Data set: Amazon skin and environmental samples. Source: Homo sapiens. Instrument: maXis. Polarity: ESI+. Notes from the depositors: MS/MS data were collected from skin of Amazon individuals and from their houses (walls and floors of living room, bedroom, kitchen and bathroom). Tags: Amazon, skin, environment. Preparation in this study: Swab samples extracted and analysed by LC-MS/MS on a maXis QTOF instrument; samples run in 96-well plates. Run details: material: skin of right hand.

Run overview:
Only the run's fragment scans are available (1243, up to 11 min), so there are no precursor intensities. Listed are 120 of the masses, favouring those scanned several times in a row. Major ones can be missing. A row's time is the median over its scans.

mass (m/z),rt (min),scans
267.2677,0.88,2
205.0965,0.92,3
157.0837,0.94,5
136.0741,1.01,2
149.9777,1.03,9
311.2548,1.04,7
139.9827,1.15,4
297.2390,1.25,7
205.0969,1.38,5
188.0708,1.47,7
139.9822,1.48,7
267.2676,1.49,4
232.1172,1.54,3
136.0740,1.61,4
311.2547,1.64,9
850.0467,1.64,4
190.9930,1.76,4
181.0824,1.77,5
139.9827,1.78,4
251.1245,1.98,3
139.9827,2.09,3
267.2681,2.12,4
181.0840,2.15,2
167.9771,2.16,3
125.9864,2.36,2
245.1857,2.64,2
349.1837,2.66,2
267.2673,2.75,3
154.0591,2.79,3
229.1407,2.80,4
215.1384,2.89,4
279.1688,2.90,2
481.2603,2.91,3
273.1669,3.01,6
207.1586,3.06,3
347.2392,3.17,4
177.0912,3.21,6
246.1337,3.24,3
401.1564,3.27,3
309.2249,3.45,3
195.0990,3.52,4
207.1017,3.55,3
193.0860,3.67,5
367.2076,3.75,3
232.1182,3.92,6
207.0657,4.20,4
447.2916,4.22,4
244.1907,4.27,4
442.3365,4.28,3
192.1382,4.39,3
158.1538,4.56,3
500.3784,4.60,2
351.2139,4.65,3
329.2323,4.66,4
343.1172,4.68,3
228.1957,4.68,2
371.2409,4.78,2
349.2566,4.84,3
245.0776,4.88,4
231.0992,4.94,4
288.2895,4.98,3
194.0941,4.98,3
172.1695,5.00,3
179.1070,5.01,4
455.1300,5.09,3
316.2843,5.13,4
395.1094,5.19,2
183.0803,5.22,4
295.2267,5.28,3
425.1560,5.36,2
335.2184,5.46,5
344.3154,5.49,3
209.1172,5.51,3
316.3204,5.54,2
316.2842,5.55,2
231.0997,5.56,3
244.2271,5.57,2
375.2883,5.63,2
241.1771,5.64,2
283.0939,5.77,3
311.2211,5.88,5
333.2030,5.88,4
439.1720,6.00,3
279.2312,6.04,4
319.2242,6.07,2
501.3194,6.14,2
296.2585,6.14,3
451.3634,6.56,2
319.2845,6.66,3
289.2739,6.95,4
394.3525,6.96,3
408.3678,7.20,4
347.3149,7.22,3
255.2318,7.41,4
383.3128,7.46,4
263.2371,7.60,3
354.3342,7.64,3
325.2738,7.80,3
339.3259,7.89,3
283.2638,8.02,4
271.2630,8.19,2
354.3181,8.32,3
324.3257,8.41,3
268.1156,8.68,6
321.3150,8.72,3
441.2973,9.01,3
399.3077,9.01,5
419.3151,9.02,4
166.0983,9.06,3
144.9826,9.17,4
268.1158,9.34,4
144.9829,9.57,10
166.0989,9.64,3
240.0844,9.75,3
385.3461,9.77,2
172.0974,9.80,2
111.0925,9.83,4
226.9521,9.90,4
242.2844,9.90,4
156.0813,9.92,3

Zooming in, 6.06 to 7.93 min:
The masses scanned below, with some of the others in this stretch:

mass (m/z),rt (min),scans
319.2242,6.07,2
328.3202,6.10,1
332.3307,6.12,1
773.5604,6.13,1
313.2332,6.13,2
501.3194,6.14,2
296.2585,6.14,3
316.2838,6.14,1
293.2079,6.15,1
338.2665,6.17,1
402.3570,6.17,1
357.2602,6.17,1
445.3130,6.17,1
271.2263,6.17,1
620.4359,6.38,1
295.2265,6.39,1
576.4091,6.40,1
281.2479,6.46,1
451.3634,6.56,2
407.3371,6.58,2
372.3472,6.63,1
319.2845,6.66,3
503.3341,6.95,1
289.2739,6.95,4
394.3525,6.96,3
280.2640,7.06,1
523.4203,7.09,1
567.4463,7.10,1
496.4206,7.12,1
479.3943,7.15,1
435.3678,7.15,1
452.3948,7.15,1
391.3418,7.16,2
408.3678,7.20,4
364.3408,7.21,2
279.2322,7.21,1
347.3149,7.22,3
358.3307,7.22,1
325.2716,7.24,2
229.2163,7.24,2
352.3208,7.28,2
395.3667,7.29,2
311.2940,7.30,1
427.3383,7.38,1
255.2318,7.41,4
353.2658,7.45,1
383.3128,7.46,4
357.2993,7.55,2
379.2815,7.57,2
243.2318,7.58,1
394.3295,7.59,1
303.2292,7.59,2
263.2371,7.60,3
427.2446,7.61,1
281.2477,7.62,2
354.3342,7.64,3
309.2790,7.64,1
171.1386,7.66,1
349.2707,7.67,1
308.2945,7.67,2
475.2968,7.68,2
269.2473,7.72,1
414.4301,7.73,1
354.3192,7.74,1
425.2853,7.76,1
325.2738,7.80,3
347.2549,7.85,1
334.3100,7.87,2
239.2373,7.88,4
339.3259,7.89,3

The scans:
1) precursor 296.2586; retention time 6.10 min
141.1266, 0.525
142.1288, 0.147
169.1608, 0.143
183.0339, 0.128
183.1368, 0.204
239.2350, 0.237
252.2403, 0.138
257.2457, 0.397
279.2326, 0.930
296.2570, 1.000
The ion is C18H34NO2+.

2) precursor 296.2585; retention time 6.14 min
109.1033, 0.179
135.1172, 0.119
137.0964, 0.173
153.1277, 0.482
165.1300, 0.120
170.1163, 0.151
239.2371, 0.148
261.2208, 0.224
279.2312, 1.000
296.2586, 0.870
The ion is C18H34NO2+. Confidence 0.99.
Peak assignments:
  m/z 296.2586 C18H34NO2+ precursor
  m/z 279.2312 C18H31O2+ (loss of NH3)
  m/z 261.2208 C18H29O+ (loss of H2O + NH3)
  m/z 239.2371 C16H31O+ (loss of C2H3NO)
  m/z 153.1277 C10H17O+
  m/z 137.0964 C9H13O+
  m/z 135.1172 C10H15+

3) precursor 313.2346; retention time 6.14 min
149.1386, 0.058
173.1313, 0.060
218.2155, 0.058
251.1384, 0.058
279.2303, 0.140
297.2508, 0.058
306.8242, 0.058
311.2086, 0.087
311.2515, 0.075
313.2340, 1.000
The ion is C16H34NaO4+. Another ion of the same compound would help confirm this.

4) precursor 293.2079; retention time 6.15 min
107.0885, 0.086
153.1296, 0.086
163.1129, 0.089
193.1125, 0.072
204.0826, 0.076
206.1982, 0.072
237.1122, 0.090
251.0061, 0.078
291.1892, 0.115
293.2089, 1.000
Tentative composition C16H30NaO3+. Another ion of the same compound would help confirm this.

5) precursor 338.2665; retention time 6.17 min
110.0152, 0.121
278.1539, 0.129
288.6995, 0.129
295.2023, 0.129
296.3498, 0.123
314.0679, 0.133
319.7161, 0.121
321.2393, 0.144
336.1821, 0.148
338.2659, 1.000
The ion is C18H37NNaO3+. Another ion of the same compound would help confirm this. Some main peaks are unassigned, so the spectrum may be mixed.

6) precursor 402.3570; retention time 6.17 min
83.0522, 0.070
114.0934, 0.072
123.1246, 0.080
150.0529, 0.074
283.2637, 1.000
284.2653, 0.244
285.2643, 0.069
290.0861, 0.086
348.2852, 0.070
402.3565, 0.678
Tentatively 2-hexadecanoyloxyethyl-bis(2-hydroxyethyl)-methylazanium, CCCCCCCCCCCCCCCC(=O)OCC[N+](C)(CCO)CCO or a related isomer (C23H48NO4, [M]+). A better scan would help confirm this. Confidence 0.62.
Peak assignments:
  m/z 402.3565 C23H48NO4+ precursor
  m/z 283.2637 C18H35O2+

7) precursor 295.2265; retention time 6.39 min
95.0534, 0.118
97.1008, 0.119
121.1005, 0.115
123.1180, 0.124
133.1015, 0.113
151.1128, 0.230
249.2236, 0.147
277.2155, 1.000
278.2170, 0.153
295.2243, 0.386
The ion is C18H31O3+. Confidence 1.00.
Peak assignments:
  m/z 295.2243 C18H31O3+ precursor
  m/z 277.2155 C18H29O2+ (loss of H2O)
  m/z 151.1128 C10H15O+
  m/z 133.1015 C10H13+
  m/z 121.1005 C9H13+
  m/z 97.1008 C7H13+

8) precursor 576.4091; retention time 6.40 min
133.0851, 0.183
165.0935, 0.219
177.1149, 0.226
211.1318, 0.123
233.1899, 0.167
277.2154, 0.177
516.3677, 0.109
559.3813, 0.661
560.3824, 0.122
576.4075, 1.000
Mass differences fit NH3 to 559.3813. Formula: undetermined. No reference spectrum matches.

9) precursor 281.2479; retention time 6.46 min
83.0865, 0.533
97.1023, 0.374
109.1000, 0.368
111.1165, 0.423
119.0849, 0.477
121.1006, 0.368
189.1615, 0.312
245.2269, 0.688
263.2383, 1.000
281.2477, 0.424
The ion is C18H33O2+. Confidence 1.00.
Peak assignments:
  m/z 281.2477 C18H33O2+ precursor
  m/z 263.2383 C18H31O+ (loss of H2O)
  m/z 245.2269 C18H29+ (loss of 2 H2O)
  m/z 121.1006 C9H13+
  m/z 119.0849 C9H11+
  m/z 111.1165 C8H15+
  m/z 83.0865 C6H11+

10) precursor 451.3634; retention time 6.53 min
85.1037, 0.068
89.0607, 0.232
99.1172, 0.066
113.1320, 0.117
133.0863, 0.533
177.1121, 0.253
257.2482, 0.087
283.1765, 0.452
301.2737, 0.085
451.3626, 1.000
Ion C24H51O7+, likely [M+H]+ of C24H50O7; structure open. Confidence 0.98. Likely class: Organooxygen compounds.
Peak assignments:
  m/z 451.3626 C24H51O7+ precursor
  m/z 301.2737 C18H37O3+
  m/z 283.1765 C12H27O7+
  m/z 257.2482 C16H33O2+
  m/z 113.1320 C8H17+
  m/z 99.1172 C7H15+
Possible structures for C24H50O7 [M+H]+ (probability):
  Hexaethylene glycol monododecyl ether, CCCCCCCCCCCCOCCOCCOCCOCCOCCOCCO (0.46)
  other (0.54)

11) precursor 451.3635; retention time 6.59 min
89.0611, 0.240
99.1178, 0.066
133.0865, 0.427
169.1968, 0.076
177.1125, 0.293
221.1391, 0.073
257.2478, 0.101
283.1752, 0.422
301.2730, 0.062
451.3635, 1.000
Ion C24H51O7+, likely [M+H]+ of C24H50O7; structure open. Confidence 0.98.
Peak assignments:
  m/z 451.3635 C24H51O7+ precursor
  m/z 301.2730 C18H37O3+
  m/z 283.1752 C12H27O7+
  m/z 257.2478 C16H33O2+
  m/z 99.1178 C7H15+
Possible structures for C24H50O7 [M+H]+ (probability):
  Hexaethylene glycol monododecyl ether, CCCCCCCCCCCCOCCOCCOCCOCCOCCOCCO (0.46)
  other (0.54)

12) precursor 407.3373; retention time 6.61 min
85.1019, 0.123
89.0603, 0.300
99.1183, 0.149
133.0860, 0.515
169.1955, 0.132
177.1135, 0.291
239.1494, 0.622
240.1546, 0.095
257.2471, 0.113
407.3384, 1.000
Tentative: Laureth-5 (C22H46O6, [M+H]+), CCCCCCCCCCCCOCCOCCOCCOCCOCCO, or a close isomer. Chain, branch and double-bond positions are not determined.
Peak assignments:
  m/z 407.3384 C22H47O6+ precursor
  m/z 239.1494 C10H23O6+
  m/z 169.1955 C12H25+
  m/z 85.1019 C6H13+

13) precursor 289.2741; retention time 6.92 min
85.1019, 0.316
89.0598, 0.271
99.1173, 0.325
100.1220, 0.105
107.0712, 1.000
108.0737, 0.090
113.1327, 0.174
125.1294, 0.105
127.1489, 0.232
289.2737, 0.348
Ion C17H37O3+, likely [M+H]+ of C17H36O3; structure open. Confidence 0.93.
Peak assignments:
  m/z 289.2737 C17H37O3+ precursor
  m/z 127.1489 C9H19+
  m/z 113.1327 C8H17+
  m/z 107.0712 C4H11O3+
  m/z 99.1173 C7H15+
  m/z 85.1019 C6H13+
Possible structures for C17H36O3 [M+H]+ (probability):
  2-(2-tridecoxyethoxy)ethanol, CCCCCCCCCCCCCOCCOCCO (0.39)
  2-[2-(11-methyldodecoxy)ethoxy]ethanol, CC(C)CCCCCCCCCCOCCOCCO (0.04)
  other (0.57)

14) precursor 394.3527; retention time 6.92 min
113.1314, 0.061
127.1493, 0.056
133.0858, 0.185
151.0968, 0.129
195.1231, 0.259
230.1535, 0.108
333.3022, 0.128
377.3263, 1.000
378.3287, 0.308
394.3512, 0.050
Ion C21H48NO5+, likely [M+NH4]+ of C21H44O5; structure open. Confidence 0.96.
Peak assignments:
  m/z 394.3512 C21H48NO5+ precursor
  m/z 377.3263 C21H45O5+ (loss of NH3)
  m/z 333.3022 C19H41O4+ (loss of C2H7NO)
  m/z 195.1231 C8H19O5+
  m/z 151.0968 C6H15O4+
  m/z 113.1314 C8H17+
Possible structures for C21H44O5 [M+NH4]+ (probability):
  2-[2-[2-(2-tridecoxyethoxy)ethoxy]ethoxy]ethanol, CCCCCCCCCCCCCOCCOCCOCCOCCO (0.24)
  2-[2-[2-[2-(11-methyldodecoxy)ethoxy]ethoxy]ethoxy]ethanol, CC(C)CCCCCCCCCCOCCOCCOCCOCCO (0.10)
  CCCCCCCCCC(C)CCOCCOCCOCCOCCO (in silico) (0.03)
  other (0.63)

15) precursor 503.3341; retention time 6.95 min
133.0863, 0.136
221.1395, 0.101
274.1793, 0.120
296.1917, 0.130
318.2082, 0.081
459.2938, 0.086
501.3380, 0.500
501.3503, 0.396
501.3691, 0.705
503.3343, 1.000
Tentative composition C30H47O6+. This spectrum alone may not be enough to confirm it.

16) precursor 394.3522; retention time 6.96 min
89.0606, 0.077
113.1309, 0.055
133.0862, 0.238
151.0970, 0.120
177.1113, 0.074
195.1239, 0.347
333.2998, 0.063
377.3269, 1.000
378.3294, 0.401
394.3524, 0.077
Ion C21H48NO5+, likely [M+NH4]+ of C21H44O5; structure open. Confidence 0.96. Likely class: Organooxygen compounds.
Peak assignments:
  m/z 394.3524 C21H48NO5+ precursor
  m/z 377.3269 C21H45O5+ (loss of NH3)
  m/z 333.2998 C19H41O4+ (loss of C2H7NO)
  m/z 195.1239 C8H19O5+
  m/z 151.0970 C6H15O4+
Possible structures for C21H44O5 [M+NH4]+ (probability):
  2-[2-[2-(2-tridecoxyethoxy)ethoxy]ethoxy]ethanol, CCCCCCCCCCCCCOCCOCCOCCOCCO (0.24)
  2-[2-[2-[2-(11-methyldodecoxy)ethoxy]ethoxy]ethoxy]ethanol, CC(C)CCCCCCCCCCOCCOCCOCCOCCO (0.10)
  CCCCCCCCCC(C)CCOCCOCCOCCOCCO (in silico) (0.03)
  other (0.63)

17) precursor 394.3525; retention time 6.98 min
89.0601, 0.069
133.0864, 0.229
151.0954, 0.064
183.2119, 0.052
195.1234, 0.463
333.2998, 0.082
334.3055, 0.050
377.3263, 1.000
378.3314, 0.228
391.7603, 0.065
Ion C21H48NO5+, likely [M+NH4]+ of C21H44O5; structure open. Confidence 0.96.
Peak assignments:
  m/z 377.3263 C21H45O5+ (loss of NH3)
  m/z 333.2998 C19H41O4+ (loss of C2H7NO)
  m/z 195.1234 C8H19O5+
  m/z 183.2119 C13H27+
Possible structures for C21H44O5 [M+NH4]+ (probability):
  2-[2-[2-(2-tridecoxyethoxy)ethoxy]ethoxy]ethanol, CCCCCCCCCCCCCOCCOCCOCCOCCO (0.24)
  2-[2-[2-[2-(11-methyldodecoxy)ethoxy]ethoxy]ethoxy]ethanol, CC(C)CCCCCCCCCCOCCOCCOCCOCCO (0.10)
  CCCCCCCCCC(C)CCOCCOCCOCCOCCO (in silico) (0.03)
  other (0.63)

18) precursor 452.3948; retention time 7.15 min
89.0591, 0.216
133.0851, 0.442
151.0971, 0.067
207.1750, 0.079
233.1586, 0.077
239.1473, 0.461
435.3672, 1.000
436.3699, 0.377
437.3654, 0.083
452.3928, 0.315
Tentatively CCCCCCCCCCCCCCOCCOCCOCCOCCOCCO or a related isomer (C24H50O6, [M+NH4]+). Confidence 0.51.
Peak assignments:
  m/z 452.3928 C24H54NO6+ precursor
  m/z 435.3672 C24H51O6+ (loss of NH3)
  m/z 207.1750 C14H23O+
  m/z 151.0971 C6H15O4+
Possible structures for C24H50O6 [M+NH4]+ (probability):
  CCCCCCCCCCCCCCOCCOCCOCCOCCOCCO (0.36)
  other (0.64)

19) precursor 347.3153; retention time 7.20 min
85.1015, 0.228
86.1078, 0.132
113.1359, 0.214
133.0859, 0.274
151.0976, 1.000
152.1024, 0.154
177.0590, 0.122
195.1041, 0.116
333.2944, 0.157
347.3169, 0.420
Ion C20H43O4+, likely [M+H]+ of C20H42O4; structure open. Confidence 0.92.
Peak assignments:
  m/z 347.3169 C20H43O4+ precursor
  m/z 151.0976 C6H15O4+
  m/z 85.1015 C6H13+
Possible structures for C20H42O4 [M+H]+ (probability):
  2-[2-(2-tetradecoxyethoxy)ethoxy]ethanol, CCCCCCCCCCCCCCOCCOCCOCCO (0.38)
  2-[2-(2-tetradecan-5-yloxyethoxy)ethoxy]ethanol, CCCCCCCCCC(CCCC)OCCOCCOCCO (0.05)
  1-[2-[2-(2-hexoxyethoxy)ethoxy]ethoxy]octane, CCCCCCCCOCCOCCOCCOCCCCCC (0.04)
  2-[2-(2-tetradecan-2-yloxyethoxy)ethoxy]ethanol, CCCCCCCCCCCCC(C)OCCOCCOCCO (0.03)
  2-[2-(2-tetradecan-7-yloxyethoxy)ethoxy]ethanol, CCCCCCCC(CCCCCC)OCCOCCOCCO (0.03)
  other (0.47)

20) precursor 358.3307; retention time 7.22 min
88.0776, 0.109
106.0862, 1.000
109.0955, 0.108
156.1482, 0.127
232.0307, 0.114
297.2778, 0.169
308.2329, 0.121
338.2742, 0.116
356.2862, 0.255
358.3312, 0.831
The ion is C21H44NO3+. Confidence 0.93.
Peak assignments:
  m/z 358.3312 C21H44NO3+ precursor
  m/z 297.2778 C19H37O2+ (loss of C2H7NO)
  m/z 106.0862 C4H12NO2+

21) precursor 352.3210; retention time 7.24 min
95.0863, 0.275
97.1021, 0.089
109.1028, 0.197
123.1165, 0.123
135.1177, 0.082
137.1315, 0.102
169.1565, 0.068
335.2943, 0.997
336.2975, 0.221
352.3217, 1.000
Tentative composition C22H42NO2+. Confidence 0.85.
Peak assignments:
  m/z 352.3217 C22H42NO2+ precursor
  m/z 335.2943 C22H39O2+ (loss of NH3)
  m/z 137.1315 C10H17+
  m/z 135.1177 C10H15+
  m/z 123.1165 C9H15+
  m/z 97.1021 C7H13+
  m/z 95.0863 C7H11+

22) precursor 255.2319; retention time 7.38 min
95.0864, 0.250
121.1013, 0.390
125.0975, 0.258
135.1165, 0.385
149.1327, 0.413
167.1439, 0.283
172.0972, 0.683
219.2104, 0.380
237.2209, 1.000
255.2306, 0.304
The ion is C16H31O2+. Confidence 1.00.
Peak assignments:
  m/z 255.2306 C16H31O2+ precursor
  m/z 237.2209 C16H29O+ (loss of H2O)
  m/z 219.2104 C16H27+ (loss of 2 H2O)
  m/z 167.1439 C11H19O+ (loss of C5H12O)
  m/z 135.1165 C10H15+
  m/z 121.1013 C9H13+
  m/z 95.0864 C7H11+

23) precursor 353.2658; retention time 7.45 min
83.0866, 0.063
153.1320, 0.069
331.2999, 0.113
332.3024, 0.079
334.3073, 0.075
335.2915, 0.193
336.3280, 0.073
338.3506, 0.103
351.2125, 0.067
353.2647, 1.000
The ion is C19H38NaO4+. Another ion of the same compound would help confirm this.

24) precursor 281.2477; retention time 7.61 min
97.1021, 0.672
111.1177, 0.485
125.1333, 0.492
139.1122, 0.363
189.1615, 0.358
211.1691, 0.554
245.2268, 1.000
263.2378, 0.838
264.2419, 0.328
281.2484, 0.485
The ion is C18H33O2+. Confidence 1.00.
Peak assignments:
  m/z 281.2484 C18H33O2+ precursor
  m/z 263.2378 C18H31O+ (loss of H2O)
  m/z 245.2268 C18H29+ (loss of 2 H2O)
  m/z 211.1691 C13H23O2+ (loss of C5H10)
  m/z 139.1122 C9H15O+
  m/z 125.1333 C9H17+
  m/z 111.1177 C8H15+
  m/z 97.1021 C7H13+

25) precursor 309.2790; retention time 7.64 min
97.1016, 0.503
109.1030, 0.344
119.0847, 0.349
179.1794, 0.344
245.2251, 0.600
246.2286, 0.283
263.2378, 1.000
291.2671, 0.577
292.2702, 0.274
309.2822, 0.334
The ion is C20H37O2+. Confidence 0.99.
Peak assignments:
  m/z 309.2822 C20H37O2+ precursor
  m/z 291.2671 C20H35O+ (loss of H2O)
  m/z 263.2378 C18H31O+ (loss of C2H6O)
  m/z 245.2251 C18H29+
  m/z 179.1794 C13H23+
  m/z 119.0847 C9H11+
  m/z 97.1016 C7H13+

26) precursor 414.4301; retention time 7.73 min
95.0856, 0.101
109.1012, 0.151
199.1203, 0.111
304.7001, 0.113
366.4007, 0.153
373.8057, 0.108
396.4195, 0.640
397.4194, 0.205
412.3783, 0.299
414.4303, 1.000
Tentative composition C26H56NO2+.

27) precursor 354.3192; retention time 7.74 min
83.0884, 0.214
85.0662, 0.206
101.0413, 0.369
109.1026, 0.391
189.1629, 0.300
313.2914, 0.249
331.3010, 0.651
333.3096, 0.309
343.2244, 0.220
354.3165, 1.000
Formula: undetermined. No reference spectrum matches.

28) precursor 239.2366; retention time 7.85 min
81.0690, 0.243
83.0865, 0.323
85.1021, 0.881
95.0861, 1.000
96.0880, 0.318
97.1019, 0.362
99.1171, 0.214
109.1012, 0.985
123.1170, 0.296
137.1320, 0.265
The ion is C16H31O+. Confidence 1.00.
Peak assignments:
  m/z 137.1320 C10H17+
  m/z 123.1170 C9H15+
  m/z 109.1012 C8H13+
  m/z 99.1171 C7H15+
  m/z 97.1019 C7H13+
  m/z 95.0861 C7H11+
  m/z 85.1021 C6H13+
  m/z 83.0865 C6H11+
  m/z 81.0690 C6H9+

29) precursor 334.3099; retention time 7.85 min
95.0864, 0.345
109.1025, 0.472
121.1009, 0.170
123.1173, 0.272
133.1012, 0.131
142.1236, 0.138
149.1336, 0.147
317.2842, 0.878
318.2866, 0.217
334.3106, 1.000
The ion is C22H40NO+. Confidence 1.00.
Peak assignments:
  m/z 334.3106 C22H40NO+ precursor
  m/z 317.2842 C22H37O+ (loss of NH3)
  m/z 149.1336 C11H17+
  m/z 142.1236 C8H16NO+
  m/z 133.1012 C10H13+
  m/z 123.1173 C9H15+
  m/z 121.1009 C9H13+
  m/z 95.0864 C7H11+

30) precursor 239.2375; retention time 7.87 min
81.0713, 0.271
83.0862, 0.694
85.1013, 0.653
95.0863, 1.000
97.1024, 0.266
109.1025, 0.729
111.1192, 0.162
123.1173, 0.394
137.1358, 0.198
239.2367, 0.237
The ion is C16H31O+. Confidence 1.00. Likely class: Fatty Acyls.
Peak assignments:
  m/z 239.2367 C16H31O+ precursor
  m/z 123.1173 C9H15+
  m/z 95.0863 C7H11+
  m/z 85.1013 C6H13+
  m/z 83.0862 C6H11+

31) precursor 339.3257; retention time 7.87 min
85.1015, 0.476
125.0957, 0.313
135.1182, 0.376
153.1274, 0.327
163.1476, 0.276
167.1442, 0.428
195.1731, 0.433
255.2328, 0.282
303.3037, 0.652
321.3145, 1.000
The ion is C22H43O2+. Confidence 1.00. Likely class: Fatty Acyls.
Peak assignments:
  m/z 321.3145 C22H41O+ (loss of H2O)
  m/z 303.3037 C22H39+ (loss of 2 H2O)
  m/z 255.2328 C16H31O2+ (loss of C6H12)
  m/z 195.1731 C13H23O+
  m/z 163.1476 C12H19+
  m/z 153.1274 C10H17O+
  m/z 125.0957 C8H13O+
  m/z 85.1015 C6H13+

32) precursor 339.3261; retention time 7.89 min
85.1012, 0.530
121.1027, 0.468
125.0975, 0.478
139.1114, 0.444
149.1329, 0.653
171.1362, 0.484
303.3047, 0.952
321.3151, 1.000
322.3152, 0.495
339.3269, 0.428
The ion is C22H43O2+. Confidence 1.00. Likely class: Fatty Acyls.
Peak assignments:
  m/z 339.3269 C22H43O2+ precursor
  m/z 321.3151 C22H41O+ (loss of H2O)
  m/z 303.3047 C22H39+ (loss of 2 H2O)
  m/z 149.1329 C11H17+
  m/z 139.1114 C9H15O+
  m/z 85.1012 C6H13+

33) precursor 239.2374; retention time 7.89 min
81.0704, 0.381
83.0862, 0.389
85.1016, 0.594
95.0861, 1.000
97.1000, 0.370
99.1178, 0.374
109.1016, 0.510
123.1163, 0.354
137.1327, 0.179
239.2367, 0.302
The ion is C16H31O+. Confidence 1.00.
Peak assignments:
  m/z 239.2367 C16H31O+ precursor
  m/z 137.1327 C10H17+
  m/z 123.1163 C9H15+
  m/z 109.1016 C8H13+
  m/z 99.1178 C7H15+
  m/z 95.0861 C7H11+
  m/z 85.1016 C6H13+
  m/z 83.0862 C6H11+
  m/z 81.0704 C6H9+

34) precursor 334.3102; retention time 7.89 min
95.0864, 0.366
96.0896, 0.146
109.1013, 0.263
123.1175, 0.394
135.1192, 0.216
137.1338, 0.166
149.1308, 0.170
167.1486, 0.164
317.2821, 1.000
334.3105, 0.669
The ion is C22H40NO+. Confidence 0.91.
Peak assignments:
  m/z 334.3105 C22H40NO+ precursor
  m/z 317.2821 C22H37O+ (loss of NH3)
  m/z 123.1175 C9H15+
  m/z 109.1013 C8H13+
  m/z 95.0864 C7H11+

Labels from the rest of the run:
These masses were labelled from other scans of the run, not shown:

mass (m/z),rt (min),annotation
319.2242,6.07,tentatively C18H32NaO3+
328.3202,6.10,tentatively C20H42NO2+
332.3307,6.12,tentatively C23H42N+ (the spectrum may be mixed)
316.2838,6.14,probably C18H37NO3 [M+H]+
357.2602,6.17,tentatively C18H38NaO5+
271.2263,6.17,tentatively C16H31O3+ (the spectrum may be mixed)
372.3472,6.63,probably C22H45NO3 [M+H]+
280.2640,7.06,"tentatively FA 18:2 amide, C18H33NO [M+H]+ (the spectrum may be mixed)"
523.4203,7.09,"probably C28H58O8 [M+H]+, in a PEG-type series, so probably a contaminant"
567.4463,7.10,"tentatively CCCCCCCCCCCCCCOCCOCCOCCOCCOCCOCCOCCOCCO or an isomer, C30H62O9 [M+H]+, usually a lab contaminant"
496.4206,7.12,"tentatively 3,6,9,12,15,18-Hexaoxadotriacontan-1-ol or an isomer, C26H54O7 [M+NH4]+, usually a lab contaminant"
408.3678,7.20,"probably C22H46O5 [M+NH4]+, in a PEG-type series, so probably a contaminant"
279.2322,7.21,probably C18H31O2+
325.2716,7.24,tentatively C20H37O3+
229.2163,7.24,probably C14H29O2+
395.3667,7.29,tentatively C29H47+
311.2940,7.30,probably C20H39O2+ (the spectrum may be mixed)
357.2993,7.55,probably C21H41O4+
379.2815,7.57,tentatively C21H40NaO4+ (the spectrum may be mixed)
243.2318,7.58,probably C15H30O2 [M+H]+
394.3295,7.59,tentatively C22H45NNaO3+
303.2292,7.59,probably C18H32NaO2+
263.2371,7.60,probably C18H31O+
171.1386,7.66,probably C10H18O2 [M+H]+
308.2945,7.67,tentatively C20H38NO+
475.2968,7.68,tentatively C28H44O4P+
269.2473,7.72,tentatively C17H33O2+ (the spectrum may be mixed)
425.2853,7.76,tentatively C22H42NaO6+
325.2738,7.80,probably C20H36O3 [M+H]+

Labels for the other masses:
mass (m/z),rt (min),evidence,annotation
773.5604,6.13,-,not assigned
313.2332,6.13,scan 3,probably C16H34NaO4+
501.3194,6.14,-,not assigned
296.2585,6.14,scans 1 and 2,probably C18H34NO2+
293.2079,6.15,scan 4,tentatively C16H30NaO3+
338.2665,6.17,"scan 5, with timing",probably [M+Na]+ of the molecule that gives 316.2838 (C18H37NO3)
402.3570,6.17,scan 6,"tentatively 2-hexadecanoyloxyethyl-bis(2-hydroxyethyl)-methylazanium or an isomer, C23H48NO4 [M]+, usually a lab contaminant"
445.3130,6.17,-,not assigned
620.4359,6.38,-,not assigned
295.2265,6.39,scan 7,C18H31O3+
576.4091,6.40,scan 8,not assigned
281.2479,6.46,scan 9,C18H33O2+
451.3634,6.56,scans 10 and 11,probably C24H50O7 [M+H]+
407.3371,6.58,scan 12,"tentatively Laureth-5 or an isomer, C22H46O6 [M+H]+, usually a lab contaminant"
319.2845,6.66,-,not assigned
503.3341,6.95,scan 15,tentatively C30H47O6+
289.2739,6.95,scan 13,probably C17H36O3 [M+H]+
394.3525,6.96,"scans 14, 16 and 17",probably C21H44O5 [M+NH4]+
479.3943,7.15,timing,"probably [M+H]+ of the molecule that gives 496.4206 (tentatively 3,6,9,12,15,18-Hexaoxadotriacontan-1-ol or an isomer), usually a lab contaminant"
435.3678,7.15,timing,"probably [M+H]+ of the molecule that gives 452.3948 (tentatively CCCCCCCCCCCCCCOCCOCCOCCOCCOCCO or an isomer), usually a lab contaminant"
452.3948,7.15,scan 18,"tentatively CCCCCCCCCCCCCCOCCOCCOCCOCCOCCO or an isomer, C24H50O6 [M+NH4]+, usually a lab contaminant"
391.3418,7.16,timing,"probably [M+H]+ of the molecule that gives 408.3678 (C22H46O5), in a PEG-type series, so probably a contaminant"
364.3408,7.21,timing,"probably [M+NH4]+ of the molecule that gives 347.3149 (C20H42O4), in a PEG-type series, so probably a contaminant"
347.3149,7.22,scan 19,"probably C20H42O4 [M+H]+, in a PEG-type series, so probably a contaminant"
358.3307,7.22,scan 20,C21H44NO3+
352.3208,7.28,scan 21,tentatively C22H42NO2+
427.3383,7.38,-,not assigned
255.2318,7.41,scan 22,C16H31O2+
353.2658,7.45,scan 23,probably C19H38NaO4+
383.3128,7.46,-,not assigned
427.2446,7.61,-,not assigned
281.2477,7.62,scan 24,C18H33O2+
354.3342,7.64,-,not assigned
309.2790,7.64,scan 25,C20H37O2+
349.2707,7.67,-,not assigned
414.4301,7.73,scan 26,tentatively C26H56NO2+
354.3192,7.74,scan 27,not assigned
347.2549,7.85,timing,probably [M+Na]+ of the molecule that gives 325.2738 (C20H36O3)
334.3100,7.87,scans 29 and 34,C22H40NO+
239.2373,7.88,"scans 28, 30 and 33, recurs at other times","C16H31O+ (perhaps background, or a peak's tail)"
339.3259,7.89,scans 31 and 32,C22H43O2+

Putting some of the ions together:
- At 6.14 min, 2 masses probably come from one molecule, C18H37NO3: 316.2838 [M+H]+ and 338.2665 [M+Na]+.
- At 7.12 min, 2 masses probably come from one molecule, tentatively 3,6,9,12,15,18-Hexaoxadotriacontan-1-ol or an isomer (C26H54O7), usually a lab contaminant: 496.4206 [M+NH4]+ and 479.3943 [M+H]+.
- At 7.15 min, 2 masses probably come from one molecule, tentatively CCCCCCCCCCCCCCOCCOCCOCCOCCOCCO or an isomer (C24H50O6), usually a lab contaminant: 452.3948 [M+NH4]+ and 435.3678 [M+H]+.
- At 7.20 min, 2 masses probably come from one molecule, C22H46O5, in a PEG-type series, so probably a contaminant: 408.3678 [M+NH4]+ and 391.3418 [M+H]+.
- At 7.22 min, 2 masses probably come from one molecule, C20H42O4, in a PEG-type series, so probably a contaminant: 347.3149 [M+H]+ and 364.3408 [M+NH4]+.
- At 7.80 min, 2 masses probably come from one molecule, C20H36O3: 325.2738 [M+H]+ and 347.2549 [M+Na]+.